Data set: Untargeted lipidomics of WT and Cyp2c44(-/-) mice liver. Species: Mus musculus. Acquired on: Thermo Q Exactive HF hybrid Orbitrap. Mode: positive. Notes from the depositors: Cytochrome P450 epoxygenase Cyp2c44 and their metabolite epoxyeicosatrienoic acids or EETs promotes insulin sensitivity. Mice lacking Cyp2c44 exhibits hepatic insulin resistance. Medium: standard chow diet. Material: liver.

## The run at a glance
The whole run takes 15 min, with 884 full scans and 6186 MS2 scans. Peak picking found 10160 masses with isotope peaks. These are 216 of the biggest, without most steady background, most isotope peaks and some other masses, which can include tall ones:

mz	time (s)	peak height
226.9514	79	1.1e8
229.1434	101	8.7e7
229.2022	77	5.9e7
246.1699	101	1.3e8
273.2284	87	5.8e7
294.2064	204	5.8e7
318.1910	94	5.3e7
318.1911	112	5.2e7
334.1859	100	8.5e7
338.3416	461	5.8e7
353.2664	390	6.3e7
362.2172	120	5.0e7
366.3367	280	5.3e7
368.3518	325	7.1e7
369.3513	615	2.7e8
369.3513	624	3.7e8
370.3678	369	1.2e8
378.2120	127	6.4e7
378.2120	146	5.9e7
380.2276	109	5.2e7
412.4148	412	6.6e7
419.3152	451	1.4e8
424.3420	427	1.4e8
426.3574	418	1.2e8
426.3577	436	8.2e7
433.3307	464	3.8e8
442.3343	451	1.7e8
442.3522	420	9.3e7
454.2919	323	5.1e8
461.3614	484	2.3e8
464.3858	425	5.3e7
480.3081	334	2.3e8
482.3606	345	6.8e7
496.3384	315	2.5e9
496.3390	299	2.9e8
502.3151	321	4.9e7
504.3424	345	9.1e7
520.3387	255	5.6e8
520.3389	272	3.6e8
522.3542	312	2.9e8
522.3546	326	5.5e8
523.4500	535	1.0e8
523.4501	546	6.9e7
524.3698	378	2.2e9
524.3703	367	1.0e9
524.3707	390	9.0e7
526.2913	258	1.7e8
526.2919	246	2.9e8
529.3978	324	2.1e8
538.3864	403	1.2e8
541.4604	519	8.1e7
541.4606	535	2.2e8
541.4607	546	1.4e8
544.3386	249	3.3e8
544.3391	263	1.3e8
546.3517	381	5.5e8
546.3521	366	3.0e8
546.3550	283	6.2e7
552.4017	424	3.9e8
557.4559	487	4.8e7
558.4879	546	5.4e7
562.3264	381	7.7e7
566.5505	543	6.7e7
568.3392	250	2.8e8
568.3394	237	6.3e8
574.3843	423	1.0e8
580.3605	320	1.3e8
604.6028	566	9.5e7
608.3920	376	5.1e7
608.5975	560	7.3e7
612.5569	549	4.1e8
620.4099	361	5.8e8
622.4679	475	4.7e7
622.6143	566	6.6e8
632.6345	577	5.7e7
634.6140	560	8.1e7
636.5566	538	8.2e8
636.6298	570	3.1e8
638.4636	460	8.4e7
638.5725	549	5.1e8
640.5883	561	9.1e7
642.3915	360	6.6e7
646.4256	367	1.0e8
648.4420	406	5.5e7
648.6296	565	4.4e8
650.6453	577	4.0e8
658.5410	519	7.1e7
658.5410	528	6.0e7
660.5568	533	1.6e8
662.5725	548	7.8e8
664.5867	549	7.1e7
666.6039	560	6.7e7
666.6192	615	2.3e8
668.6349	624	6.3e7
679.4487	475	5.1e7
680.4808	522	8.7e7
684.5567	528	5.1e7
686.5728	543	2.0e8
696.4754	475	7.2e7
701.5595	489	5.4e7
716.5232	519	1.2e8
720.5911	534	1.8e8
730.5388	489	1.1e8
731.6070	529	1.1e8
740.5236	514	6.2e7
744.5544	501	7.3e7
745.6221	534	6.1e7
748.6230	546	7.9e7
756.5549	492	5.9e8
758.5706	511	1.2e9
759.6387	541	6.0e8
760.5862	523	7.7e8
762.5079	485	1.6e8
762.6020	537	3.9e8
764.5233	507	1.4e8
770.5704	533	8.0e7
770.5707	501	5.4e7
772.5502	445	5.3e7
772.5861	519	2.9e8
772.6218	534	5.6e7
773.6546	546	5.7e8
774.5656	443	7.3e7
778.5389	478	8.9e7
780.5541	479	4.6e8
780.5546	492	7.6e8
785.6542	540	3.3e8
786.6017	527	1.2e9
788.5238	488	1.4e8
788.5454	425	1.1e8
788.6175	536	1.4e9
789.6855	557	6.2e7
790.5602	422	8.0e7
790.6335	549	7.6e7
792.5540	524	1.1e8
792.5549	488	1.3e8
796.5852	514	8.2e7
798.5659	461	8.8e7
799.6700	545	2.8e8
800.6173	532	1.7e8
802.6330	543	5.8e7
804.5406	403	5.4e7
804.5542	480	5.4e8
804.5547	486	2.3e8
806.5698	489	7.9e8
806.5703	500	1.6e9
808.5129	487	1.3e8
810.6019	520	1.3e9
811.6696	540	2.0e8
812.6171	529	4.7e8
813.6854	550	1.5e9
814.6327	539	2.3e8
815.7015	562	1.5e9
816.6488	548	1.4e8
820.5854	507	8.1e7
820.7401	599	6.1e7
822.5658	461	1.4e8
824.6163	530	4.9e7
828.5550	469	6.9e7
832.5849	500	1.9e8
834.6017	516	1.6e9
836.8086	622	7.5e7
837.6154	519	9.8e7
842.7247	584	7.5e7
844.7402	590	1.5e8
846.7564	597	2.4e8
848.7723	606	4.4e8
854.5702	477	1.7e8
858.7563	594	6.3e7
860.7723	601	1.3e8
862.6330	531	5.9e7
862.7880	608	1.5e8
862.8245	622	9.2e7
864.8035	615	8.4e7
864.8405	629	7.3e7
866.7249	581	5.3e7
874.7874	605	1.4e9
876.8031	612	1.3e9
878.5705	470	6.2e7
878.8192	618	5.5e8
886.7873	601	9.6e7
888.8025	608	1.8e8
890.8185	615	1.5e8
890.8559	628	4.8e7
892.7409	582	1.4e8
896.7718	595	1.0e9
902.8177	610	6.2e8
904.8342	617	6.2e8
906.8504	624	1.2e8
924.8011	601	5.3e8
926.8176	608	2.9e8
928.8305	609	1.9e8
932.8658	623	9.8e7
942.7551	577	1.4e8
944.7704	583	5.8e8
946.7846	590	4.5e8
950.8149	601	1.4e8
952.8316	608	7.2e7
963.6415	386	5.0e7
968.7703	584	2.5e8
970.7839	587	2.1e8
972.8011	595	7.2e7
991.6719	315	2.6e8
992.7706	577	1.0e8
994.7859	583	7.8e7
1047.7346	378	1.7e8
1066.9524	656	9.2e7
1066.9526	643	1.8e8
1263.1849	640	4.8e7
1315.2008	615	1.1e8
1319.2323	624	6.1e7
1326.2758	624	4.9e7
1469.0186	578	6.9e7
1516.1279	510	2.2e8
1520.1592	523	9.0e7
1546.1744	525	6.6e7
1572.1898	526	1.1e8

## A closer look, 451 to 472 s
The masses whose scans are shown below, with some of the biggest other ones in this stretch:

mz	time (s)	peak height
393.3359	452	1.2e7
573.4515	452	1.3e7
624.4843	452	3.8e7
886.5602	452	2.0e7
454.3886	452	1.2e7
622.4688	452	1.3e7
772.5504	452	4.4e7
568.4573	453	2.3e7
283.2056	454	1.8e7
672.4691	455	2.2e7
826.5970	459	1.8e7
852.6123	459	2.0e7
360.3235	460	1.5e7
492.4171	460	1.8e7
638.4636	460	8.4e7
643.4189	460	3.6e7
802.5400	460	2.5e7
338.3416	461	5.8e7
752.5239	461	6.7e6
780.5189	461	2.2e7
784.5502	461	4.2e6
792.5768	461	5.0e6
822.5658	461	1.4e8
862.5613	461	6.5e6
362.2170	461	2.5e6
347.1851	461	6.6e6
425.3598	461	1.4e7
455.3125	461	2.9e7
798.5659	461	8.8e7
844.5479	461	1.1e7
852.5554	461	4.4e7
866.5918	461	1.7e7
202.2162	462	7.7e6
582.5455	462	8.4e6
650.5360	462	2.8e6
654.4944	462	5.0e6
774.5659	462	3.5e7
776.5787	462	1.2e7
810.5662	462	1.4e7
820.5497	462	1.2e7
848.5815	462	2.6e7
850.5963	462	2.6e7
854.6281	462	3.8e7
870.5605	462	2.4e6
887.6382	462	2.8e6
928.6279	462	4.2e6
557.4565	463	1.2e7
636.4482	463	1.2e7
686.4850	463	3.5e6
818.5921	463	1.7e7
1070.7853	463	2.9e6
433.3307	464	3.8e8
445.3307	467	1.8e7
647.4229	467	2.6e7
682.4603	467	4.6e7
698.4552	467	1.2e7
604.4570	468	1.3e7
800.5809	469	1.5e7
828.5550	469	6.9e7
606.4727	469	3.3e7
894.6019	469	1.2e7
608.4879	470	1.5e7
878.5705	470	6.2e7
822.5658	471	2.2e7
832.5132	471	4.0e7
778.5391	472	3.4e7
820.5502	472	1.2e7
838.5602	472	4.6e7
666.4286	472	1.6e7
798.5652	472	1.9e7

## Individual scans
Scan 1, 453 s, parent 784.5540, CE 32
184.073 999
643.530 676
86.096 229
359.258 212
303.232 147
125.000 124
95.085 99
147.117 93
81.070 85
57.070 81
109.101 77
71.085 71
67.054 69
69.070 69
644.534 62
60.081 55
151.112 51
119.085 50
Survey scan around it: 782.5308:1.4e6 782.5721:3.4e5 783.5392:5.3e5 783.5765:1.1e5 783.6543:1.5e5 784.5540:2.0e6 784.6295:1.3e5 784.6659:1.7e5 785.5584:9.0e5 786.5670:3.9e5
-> Best ion formula, uncertain: C43H79NO9P+. Likely class: Glycerophospholipids.
Peak assignments: 57.070 C4H9+; 60.081 C3H10N+; 67.054 C5H7+; 69.070 C5H9+; 71.085 C5H11+; 81.070 C6H9+; 86.096 C5H12N+; 95.085 C7H11+; 109.101 C8H13+; 119.085 C9H11+; 125.000 C2H6O4P+; 147.117 C11H15+; 151.112 C10H15O+; 184.073 C5H15NO4P+; 303.232 C20H31O2+; 359.258 C23H35O3+; 643.530 C41H71O5+

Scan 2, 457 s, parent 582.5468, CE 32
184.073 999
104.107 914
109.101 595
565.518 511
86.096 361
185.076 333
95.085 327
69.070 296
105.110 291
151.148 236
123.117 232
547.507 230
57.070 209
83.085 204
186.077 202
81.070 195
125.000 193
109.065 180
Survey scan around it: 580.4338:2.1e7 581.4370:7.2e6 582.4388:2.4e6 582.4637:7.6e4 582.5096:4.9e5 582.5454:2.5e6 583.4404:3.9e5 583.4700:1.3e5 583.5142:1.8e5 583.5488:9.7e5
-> Precursor loses NH3 to 565.518. Small ions: 151.148 C11H19+, 109.101 C8H13+, 104.107 C5H14NO+, 95.085 C7H11+, 86.096 C5H12N+, 83.085 C6H11+, 81.070 C6H9+, 69.070 C5H9+, 57.070 C4H9+. The spectrum may be mixed.

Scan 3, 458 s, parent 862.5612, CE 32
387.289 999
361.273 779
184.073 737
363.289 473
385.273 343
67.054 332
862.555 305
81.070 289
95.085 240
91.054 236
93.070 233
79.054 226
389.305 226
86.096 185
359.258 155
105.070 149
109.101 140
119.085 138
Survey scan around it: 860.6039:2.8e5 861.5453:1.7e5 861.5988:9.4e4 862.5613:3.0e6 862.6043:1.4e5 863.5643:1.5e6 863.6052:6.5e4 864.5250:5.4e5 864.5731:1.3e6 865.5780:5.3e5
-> Likely formula C48H80NO10P ([M+H]+, ion C48H81NO10P+). Likely class: Glycerophospholipids.
Peak assignments: 67.054 C5H7+; 79.054 C6H7+; 81.070 C6H9+; 86.096 C5H12N+; 91.054 C7H7+; 93.070 C7H9+; 95.085 C7H11+; 105.070 C8H9+; 109.101 C8H13+; 119.085 C9H11+; 184.073 C5H15NO4P+; 359.258 C23H35O3+; 361.273 C23H37O3+; 363.289 C23H39O3+; 387.289 C25H39O3+; 389.305 C25H41O3+; 862.555 precursor

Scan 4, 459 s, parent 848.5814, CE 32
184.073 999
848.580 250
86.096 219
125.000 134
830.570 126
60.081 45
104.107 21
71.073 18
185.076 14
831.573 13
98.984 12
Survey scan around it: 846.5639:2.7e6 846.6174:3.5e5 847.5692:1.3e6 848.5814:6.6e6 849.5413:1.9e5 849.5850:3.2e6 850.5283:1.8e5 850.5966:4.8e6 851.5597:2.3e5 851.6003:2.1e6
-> Likely formula C48H82NO9P ([M+H]+, ion C48H83NO9P+). Likely class: Glycerophospholipids.
Peak assignments: 60.081 C3H10N+; 86.096 C5H12N+; 125.000 C2H6O4P+; 184.073 C5H15NO4P+; 830.570 C48H81NO8P+ (loss of H2O); 848.580 precursor

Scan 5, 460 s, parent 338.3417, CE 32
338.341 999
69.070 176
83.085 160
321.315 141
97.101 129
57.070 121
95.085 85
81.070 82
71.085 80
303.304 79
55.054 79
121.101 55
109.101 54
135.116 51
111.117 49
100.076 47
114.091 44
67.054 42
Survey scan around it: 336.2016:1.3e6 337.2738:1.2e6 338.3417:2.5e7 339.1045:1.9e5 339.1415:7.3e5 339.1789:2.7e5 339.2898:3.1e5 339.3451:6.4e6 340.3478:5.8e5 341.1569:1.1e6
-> The ion is C22H44NO+. Likely class: Fatty Acyls. Possibly formed in the source.
Peak assignments: 55.054 C4H7+; 57.070 C4H9+; 67.054 C5H7+; 69.070 C5H9+; 71.085 C5H11+; 81.070 C6H9+; 83.085 C6H11+; 95.085 C7H11+; 97.101 C7H13+; 100.076 C5H10NO+; 109.101 C8H13+; 111.117 C8H15+; 114.091 C6H12NO+; 135.116 C10H15+; 303.304 C22H39+ (loss of H2O + NH3); 321.315 C22H41O+ (loss of NH3); 338.341 precursor

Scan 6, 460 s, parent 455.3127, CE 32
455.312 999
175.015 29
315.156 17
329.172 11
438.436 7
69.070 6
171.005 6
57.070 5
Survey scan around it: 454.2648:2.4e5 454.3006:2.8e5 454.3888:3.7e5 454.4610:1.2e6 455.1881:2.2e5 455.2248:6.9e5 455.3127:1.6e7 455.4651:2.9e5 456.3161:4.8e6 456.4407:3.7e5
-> Likely formula C27H44O4 ([M+Na]+, ion C27H44NaO4+). Likely class: Benzene and substituted derivatives.
Peak assignments: 57.070 C4H9+; 69.070 C5H9+; 315.156 C17H24NaO4+; 329.172 C18H26NaO4+; 455.312 precursor
Ranked candidates for C27H44O4 [M+Na]+: CC(C)CCCCCCCOC(=O)c1ccccc1C(=O)OCCCCCCC(C)C: 0.09; 2-O-decyl 1-O-nonyl benzene-1,2-dicarboxylate, CCCCCCCCCCOC(=O)c1ccccc1C(=O)OCCCCCCCCC: 0.08; none of these: 0.83

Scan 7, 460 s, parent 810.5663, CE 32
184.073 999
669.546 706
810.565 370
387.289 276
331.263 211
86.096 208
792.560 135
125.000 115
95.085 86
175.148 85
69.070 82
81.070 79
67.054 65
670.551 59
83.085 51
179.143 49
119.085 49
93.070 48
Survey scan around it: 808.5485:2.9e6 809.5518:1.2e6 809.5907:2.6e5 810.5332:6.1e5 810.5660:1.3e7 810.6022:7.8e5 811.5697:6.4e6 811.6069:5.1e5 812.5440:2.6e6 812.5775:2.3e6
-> Best ion formula, uncertain: C45H81NO9P+. Likely class: Glycerophospholipids.
Peak assignments: 67.054 C5H7+; 69.070 C5H9+; 81.070 C6H9+; 83.085 C6H11+; 86.096 C5H12N+; 93.070 C7H9+; 95.085 C7H11+; 119.085 C9H11+; 125.000 C2H6O4P+; 175.148 C13H19+; 179.143 C12H19O+; 184.073 C5H15NO4P+; 331.263 C22H35O2+; 387.289 C25H39O3+; 669.546 C43H73O5+; 810.565 precursor

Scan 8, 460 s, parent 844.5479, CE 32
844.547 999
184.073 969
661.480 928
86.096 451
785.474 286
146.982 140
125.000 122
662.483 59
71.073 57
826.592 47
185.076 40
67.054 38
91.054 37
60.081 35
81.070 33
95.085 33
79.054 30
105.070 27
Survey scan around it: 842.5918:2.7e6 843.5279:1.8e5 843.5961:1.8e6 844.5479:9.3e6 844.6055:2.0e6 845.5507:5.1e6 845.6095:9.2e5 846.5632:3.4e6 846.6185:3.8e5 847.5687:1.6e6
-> Appears at about the same time as scan 3, and together they fit one molecule, C48H80NO10P, as [M+H]+ there and [M+H-H2O]+ here. From this scan alone: Best ion formula, uncertain: C46H80NNaO9P+.
Peak assignments: 86.096 C5H12N+; 146.982 C2H5NaO4P+; 785.474 C43H71NaO9P+ (loss of C3H9N); 844.547 precursor

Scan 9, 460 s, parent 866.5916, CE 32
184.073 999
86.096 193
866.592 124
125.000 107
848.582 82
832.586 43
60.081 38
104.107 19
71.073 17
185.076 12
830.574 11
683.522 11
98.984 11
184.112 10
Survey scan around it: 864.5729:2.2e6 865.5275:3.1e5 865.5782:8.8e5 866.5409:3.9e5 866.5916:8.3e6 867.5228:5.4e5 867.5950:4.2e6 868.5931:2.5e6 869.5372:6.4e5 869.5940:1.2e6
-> Tentatively the lipid PC 40:6;O2 (C48H84NO10P, [M+H]+).
Peak assignments: 86.096 C5H12N+; 125.000 C2H6O4P+; 184.073 C5H15NO4P+; 848.582 C48H83NO9P+ (loss of H2O); 866.592 precursor

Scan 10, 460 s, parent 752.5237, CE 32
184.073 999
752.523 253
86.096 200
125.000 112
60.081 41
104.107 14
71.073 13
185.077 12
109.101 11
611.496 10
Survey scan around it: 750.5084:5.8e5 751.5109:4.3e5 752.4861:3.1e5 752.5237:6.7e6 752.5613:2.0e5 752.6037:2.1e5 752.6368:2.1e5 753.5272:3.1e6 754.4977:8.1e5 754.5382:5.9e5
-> Lipid: PC 34:5 (C42H74NO8P, [M+H]+).
Peak assignments: 60.081 C3H10N+; 86.096 C5H12N+; 125.000 C2H6O4P+; 184.073 C5H15NO4P+; 752.523 precursor

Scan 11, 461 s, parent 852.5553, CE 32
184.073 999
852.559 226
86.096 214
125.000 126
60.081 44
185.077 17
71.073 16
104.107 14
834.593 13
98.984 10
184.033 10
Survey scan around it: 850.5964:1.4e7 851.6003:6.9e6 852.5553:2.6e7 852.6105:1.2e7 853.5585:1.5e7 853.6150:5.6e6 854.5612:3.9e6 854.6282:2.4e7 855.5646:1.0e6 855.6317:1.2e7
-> phosphatidylcholine; PC 42:11; C50H78NO8P; [M+H]+.
Peak assignments: 60.081 C3H10N+; 86.096 C5H12N+; 125.000 C2H6O4P+; 184.073 C5H15NO4P+; 852.559 precursor

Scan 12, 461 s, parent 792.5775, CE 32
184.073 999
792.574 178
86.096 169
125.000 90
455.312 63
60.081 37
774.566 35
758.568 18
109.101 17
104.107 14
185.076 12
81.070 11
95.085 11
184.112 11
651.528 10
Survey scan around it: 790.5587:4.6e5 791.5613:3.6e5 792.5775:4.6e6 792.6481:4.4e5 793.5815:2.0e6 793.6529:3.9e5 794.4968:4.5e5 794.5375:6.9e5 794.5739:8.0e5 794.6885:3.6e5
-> Lipid PC 34:1;O2 (C42H82NO10P, [M+H]+); chains and positions are not fixed.
Peak assignments: 86.096 C5H12N+; 125.000 C2H6O4P+; 184.073 C5H15NO4P+; 455.312 C22H48O7P+; 792.574 precursor

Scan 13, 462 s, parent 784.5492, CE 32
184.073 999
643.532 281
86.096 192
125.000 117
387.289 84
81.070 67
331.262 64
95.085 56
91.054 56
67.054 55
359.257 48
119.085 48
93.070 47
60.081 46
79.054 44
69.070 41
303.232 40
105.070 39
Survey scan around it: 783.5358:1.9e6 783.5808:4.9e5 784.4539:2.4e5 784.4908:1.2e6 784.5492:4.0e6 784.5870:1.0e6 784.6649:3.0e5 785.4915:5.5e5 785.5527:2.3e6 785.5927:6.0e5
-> Best ion formula, uncertain: C43H79NO9P+. Likely class: Glycerophospholipids.
Peak assignments: 60.081 C3H10N+; 67.054 C5H7+; 69.070 C5H9+; 79.054 C6H7+; 81.070 C6H9+; 86.096 C5H12N+; 91.054 C7H7+; 93.070 C7H9+; 95.085 C7H11+; 119.085 C9H11+; 125.000 C2H6O4P+; 184.073 C5H15NO4P+; 331.262 C22H35O2+; 359.257 C23H35O3+; 387.289 C25H39O3+; 643.532 C41H71O5+

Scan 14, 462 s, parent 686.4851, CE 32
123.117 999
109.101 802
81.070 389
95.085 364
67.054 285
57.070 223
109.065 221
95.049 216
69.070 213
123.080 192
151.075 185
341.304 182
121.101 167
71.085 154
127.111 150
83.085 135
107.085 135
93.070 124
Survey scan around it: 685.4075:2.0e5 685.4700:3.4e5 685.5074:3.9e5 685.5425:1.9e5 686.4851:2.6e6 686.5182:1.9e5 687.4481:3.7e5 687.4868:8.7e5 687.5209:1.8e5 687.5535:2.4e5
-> Candidate ion formulas, none certain: C37H68NO10+ 0.43. Small ions: 109.101 C8H13+, 107.085 C8H11+, 95.085 C7H11+, 93.070 C7H9+, 83.085 C6H11+, 81.070 C6H9+, 71.085 C5H11+, 69.070 C5H9+, 67.054 C5H7+, 57.070 C4H9+.

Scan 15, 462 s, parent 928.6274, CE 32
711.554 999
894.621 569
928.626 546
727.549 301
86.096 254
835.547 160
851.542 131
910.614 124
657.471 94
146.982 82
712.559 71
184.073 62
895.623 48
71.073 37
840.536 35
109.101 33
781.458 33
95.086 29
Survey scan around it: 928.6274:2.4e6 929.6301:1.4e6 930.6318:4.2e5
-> Precursor loses H2O to 910.614. Small ions: 86.096 C5H12N+.

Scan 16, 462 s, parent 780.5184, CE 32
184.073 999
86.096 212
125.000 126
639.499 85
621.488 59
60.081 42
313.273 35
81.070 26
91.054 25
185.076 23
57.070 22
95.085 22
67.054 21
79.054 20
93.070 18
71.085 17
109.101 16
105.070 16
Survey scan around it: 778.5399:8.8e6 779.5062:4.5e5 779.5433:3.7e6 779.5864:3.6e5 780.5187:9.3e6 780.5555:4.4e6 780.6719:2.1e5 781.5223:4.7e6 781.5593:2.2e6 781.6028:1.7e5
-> Best ion formula, uncertain: C43H75NO9P+. Another ion of the same compound would help confirm this.
Peak assignments: 60.081 C3H10N+; 86.096 C5H12N+; 125.000 C2H6O4P+; 184.073 C5H15NO4P+; 639.499 C41H67O5+

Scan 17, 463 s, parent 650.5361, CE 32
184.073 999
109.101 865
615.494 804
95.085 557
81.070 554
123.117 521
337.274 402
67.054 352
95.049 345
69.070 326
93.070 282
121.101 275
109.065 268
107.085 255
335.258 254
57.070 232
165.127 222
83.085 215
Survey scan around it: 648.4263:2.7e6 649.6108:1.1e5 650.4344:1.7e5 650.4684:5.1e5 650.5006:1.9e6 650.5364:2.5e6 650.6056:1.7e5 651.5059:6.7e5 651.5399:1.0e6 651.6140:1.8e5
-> Small ions: 109.101 C8H13+, 107.085 C8H11+, 95.085 C7H11+, 93.070 C7H9+, 83.085 C6H11+, 81.070 C6H9+, 69.070 C5H9+, 67.054 C5H7+, 57.070 C4H9+. The spectrum may be mixed.

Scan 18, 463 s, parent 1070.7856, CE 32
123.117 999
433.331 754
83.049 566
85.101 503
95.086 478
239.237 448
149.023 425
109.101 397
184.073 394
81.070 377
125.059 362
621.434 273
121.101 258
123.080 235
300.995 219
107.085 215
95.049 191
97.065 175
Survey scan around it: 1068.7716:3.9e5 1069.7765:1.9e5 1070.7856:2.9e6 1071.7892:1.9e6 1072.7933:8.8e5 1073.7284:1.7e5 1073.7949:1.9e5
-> Small ions: 109.101 C8H13+, 107.085 C8H11+, 95.086 C7H11+, 85.101 C6H13+, 81.070 C6H9+.

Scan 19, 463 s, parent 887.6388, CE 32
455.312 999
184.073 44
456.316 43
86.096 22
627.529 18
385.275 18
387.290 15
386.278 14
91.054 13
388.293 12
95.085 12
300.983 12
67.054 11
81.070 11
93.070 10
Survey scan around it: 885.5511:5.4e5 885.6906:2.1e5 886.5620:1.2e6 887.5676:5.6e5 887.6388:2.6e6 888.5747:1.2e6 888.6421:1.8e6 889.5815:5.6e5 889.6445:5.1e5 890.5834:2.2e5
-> Comes out with scan 6, and together they fit one molecule, C27H44O4, as [M+Na]+ there and [2M+Na]+ here. Tentatively 2-O-(8-methylnonyl) 1-O-nonyl benzene-1,2-dicarboxylate, CCCCCCCCCOC(=O)c1ccccc1C(=O)OCCCCCCCC(C)C or a related isomer (C27H44O4, [2M+Na]+). Likely class: Benzene and substituted derivatives. Another ion of the same compound would help confirm this.

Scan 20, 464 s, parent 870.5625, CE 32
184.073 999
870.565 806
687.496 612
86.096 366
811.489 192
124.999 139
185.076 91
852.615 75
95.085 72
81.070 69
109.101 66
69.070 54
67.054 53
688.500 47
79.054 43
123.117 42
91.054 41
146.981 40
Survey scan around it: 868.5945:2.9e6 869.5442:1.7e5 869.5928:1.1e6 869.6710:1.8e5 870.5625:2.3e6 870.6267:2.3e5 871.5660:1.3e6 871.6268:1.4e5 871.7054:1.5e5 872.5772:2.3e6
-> Elutes with scan 4, and the two masses fit one molecule, C48H82NO9P, as [M+H]+ there and [M+Na]+ here. So this ion is probably C48H82NNaO9P+.
Peak assignments: 67.054 C5H7+; 69.070 C5H9+; 79.054 C6H7+; 81.070 C6H9+; 86.096 C5H12N+; 91.054 C7H7+; 95.085 C7H11+; 109.101 C8H13+; 146.981 C2H5NaO4P+; 811.489 C45H73NaO9P+ (loss of C3H9N); 870.565 precursor

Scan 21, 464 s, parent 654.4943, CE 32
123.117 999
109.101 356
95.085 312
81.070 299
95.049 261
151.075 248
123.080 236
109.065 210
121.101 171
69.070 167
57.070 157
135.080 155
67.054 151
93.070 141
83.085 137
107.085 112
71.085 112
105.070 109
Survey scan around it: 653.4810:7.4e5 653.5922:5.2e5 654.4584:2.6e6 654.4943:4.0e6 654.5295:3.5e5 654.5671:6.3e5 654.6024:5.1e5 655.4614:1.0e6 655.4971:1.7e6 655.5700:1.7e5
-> Likely formula C37H64O8 ([M+NH4]+, ion C37H68NO8+). The spectrum may be mixed.
Peak assignments: 57.070 C4H9+; 67.054 C5H7+; 69.070 C5H9+; 71.085 C5H11+; 81.070 C6H9+; 83.085 C6H11+; 93.070 C7H9+; 95.049 C6H7O+; 95.085 C7H11+; 105.070 C8H9+; 107.085 C8H11+; 109.065 C7H9O+; 109.101 C8H13+; 135.080 C9H11O+; 151.075 C9H11O2+

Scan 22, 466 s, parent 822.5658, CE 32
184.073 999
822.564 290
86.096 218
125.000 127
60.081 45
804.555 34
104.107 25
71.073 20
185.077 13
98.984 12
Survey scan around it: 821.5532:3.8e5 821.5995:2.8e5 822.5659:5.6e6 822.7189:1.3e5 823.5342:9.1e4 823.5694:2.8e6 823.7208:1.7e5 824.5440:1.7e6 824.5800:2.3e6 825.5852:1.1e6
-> Likely formula C46H80NO9P ([M+H]+, ion C46H81NO9P+). Likely class: Glycerophospholipids.
Peak assignments: 60.081 C3H10N+; 86.096 C5H12N+; 125.000 C2H6O4P+; 184.073 C5H15NO4P+; 822.564 precursor

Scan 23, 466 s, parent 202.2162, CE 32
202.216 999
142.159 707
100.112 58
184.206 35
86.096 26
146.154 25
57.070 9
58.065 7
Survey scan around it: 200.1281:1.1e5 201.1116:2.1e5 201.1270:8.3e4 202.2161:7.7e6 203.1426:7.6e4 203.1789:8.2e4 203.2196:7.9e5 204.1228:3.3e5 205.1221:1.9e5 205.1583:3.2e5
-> Likely formula C12H27NO ([M+H]+, ion C12H28NO+).
Peak assignments: 100.112 C6H14N+; 142.159 C9H20N+ (loss of C3H8O); 184.206 C12H26N+ (loss of H2O); 202.216 precursor
Ranked candidates for C12H27NO [M+H]+: 4-(dibutylamino)butan-2-ol, CCCCN(CCCC)CCC(C)O (in silico): 0.16; none of these: 0.84

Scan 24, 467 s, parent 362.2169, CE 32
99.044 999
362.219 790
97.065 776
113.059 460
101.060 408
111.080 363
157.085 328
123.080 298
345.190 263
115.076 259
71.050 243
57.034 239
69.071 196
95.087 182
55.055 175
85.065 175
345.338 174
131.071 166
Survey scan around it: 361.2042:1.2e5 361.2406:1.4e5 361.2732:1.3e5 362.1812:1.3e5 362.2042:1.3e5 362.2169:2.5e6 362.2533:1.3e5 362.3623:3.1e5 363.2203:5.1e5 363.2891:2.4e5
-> Likely formula C17H28O7 ([M+NH4]+, ion C17H32NO7+). A better scan would help confirm this.
Peak assignments: 55.055 C4H7+; 57.034 C3H5O+; 69.071 C5H9+; 71.050 C4H7O+; 85.065 C5H9O+; 97.065 C6H9O+; 99.044 C5H7O2+; 101.060 C5H9O2+; 111.080 C7H11O+; 113.059 C6H9O2+; 131.071 C6H11O3+; 157.085 C8H13O3+; 345.190 C17H29O7+ (loss of NH3); 362.219 precursor

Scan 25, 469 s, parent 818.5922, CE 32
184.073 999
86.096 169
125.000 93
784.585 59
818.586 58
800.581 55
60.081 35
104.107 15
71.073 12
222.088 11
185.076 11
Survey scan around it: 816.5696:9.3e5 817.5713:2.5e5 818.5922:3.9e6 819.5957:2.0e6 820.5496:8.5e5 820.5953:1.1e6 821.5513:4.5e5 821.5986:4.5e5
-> Tentatively the lipid PC 36:2;O2 (C44H84NO10P, [M+H]+).
Peak assignments: 86.096 C5H12N+; 125.000 C2H6O4P+; 184.073 C5H15NO4P+; 800.581 C44H83NO9P+ (loss of H2O); 818.586 precursor

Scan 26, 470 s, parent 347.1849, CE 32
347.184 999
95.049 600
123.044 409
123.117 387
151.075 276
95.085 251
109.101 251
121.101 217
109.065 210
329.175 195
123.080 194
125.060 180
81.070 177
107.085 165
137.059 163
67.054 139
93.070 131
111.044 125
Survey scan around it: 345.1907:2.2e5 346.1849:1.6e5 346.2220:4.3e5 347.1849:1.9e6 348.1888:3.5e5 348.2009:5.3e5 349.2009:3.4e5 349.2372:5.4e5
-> The ion is C20H27O5+.
Peak assignments: 67.054 C5H7+; 81.070 C6H9+; 93.070 C7H9+; 95.049 C6H7O+; 95.085 C7H11+; 107.085 C8H11+; 109.065 C7H9O+; 109.101 C8H13+; 111.044 C6H7O2+; 123.044 C7H7O2+; 125.060 C7H9O2+; 137.059 C8H9O2+; 151.075 C9H11O2+; 329.175 C20H25O4+ (loss of H2O); 347.184 precursor

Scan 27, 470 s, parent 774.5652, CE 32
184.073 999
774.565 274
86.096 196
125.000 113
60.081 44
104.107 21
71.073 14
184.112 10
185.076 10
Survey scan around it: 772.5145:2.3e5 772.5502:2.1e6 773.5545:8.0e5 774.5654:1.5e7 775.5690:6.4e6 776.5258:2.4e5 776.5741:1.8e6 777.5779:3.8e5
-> The ion is C42H81NO9P+. Likely class: Glycerophospholipids.
Peak assignments: 60.081 C3H10N+; 86.096 C5H12N+; 125.000 C2H6O4P+; 184.073 C5H15NO4P+; 774.565 precursor

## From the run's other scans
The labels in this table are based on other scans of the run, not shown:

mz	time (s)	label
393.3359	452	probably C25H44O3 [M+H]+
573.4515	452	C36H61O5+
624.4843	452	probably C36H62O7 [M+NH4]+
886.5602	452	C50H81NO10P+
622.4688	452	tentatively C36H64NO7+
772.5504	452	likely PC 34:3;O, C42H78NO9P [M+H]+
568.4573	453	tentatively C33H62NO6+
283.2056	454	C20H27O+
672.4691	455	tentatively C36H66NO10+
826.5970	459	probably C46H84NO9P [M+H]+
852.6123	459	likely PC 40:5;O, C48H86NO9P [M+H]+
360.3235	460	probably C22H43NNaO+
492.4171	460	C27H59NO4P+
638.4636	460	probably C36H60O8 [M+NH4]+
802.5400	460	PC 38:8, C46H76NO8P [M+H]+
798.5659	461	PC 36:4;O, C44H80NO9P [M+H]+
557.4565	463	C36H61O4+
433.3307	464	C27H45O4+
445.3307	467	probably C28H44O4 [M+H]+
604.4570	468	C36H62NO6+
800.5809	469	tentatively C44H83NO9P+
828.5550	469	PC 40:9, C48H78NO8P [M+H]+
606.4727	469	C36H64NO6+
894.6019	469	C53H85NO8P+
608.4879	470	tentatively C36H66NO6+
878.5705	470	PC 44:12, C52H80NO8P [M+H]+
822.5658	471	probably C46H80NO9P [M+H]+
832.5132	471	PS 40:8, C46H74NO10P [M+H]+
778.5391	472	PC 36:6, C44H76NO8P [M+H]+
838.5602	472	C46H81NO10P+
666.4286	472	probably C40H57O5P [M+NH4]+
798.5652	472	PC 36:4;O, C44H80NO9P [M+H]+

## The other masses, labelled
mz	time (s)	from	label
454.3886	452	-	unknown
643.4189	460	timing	probably [M+Na]+ of the molecule that gives 638.4636 (C36H60O8)
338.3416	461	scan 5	C22H44NO+
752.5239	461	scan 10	PC 34:5, C42H74NO8P [M+H]+
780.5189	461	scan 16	tentatively C43H75NO9P+
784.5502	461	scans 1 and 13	tentatively C43H79NO9P+
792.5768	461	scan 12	PC 34:1;O2, C42H82NO10P [M+H]+
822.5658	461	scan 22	probably C46H80NO9P [M+H]+
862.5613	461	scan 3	probably C48H80NO10P [M+H]+
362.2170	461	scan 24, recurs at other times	probably C17H28O7 [M+NH4]+ (perhaps background, or a peak's tail)
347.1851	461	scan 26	C20H27O5+
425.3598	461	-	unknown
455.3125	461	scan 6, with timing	probably [M+Na]+ of the molecule that gives 887.6382 (C27H44O4), usually a lab contaminant
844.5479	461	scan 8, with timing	probably [M+Na]+ of the molecule that gives 822.5658 (C46H80NO9P)
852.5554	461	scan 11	PC 42:11, C50H78NO8P [M+H]+
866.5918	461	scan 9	tentatively PC 40:6;O2, C48H84NO10P [M+H]+
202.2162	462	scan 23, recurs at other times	probably C12H27NO [M+H]+ (perhaps background, or a peak's tail)
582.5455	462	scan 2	unknown
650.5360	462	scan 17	unknown
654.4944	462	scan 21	probably C37H64O8 [M+NH4]+ (the spectrum may be mixed)
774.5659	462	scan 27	C42H81NO9P+
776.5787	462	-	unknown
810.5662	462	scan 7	tentatively C45H81NO9P+
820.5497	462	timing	probably [M+Na]+ of the molecule that gives 798.5659 (PC 36:4;O)
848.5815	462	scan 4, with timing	probably [M+H-H2O]+ of the molecule that gives 866.5918 (tentatively PC 40:6;O2)
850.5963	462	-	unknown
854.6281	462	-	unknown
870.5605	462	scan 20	tentatively C48H82NNaO9P+
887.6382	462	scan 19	tentatively 2-O-(8-methylnonyl) 1-O-nonyl benzene-1,2-dicarboxylate or an isomer, C27H44O4 [2M+Na]+, usually a lab contaminant
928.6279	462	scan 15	unknown
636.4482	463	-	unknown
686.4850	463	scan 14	unknown
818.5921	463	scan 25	tentatively PC 36:2;O2, C44H84NO10P [M+H]+
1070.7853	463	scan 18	unknown
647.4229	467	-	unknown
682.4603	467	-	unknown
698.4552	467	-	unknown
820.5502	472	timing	probably [M+Na]+ of the molecule that gives 798.5652 (PC 36:4;O)

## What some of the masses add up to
- At 460 s, 2 masses probably come from one molecule, C36H60O8: 638.4636 [M+NH4]+ and 643.4189 [M+Na]+.
- At 461 s, 2 masses probably come from one molecule, C46H80NO9P: 822.5658 [M+H]+ and 844.5479 [M+Na]+.
- At 461 s, 2 masses probably come from one molecule, PC 36:4;O (C44H80NO9P): 798.5659 [M+H]+ and 820.5497 [M+Na]+.
- At 461 s, 2 masses probably come from one molecule, tentatively PC 40:6;O2 (C48H84NO10P): 866.5918 [M+H]+ and 848.5815 [M+H-H2O]+.
- At 462 s, 2 masses probably come from one molecule, tentatively 2-O-(8-methylnonyl) 1-O-nonyl benzene-1,2-dicarboxylate or an isomer (C27H44O4), usually a lab contaminant: 887.6382 [2M+Na]+ and 455.3125 [M+Na]+.
- At 472 s, 2 masses probably come from one molecule, PC 36:4;O (C44H80NO9P): 798.5652 [M+H]+ and 820.5502 [M+Na]+.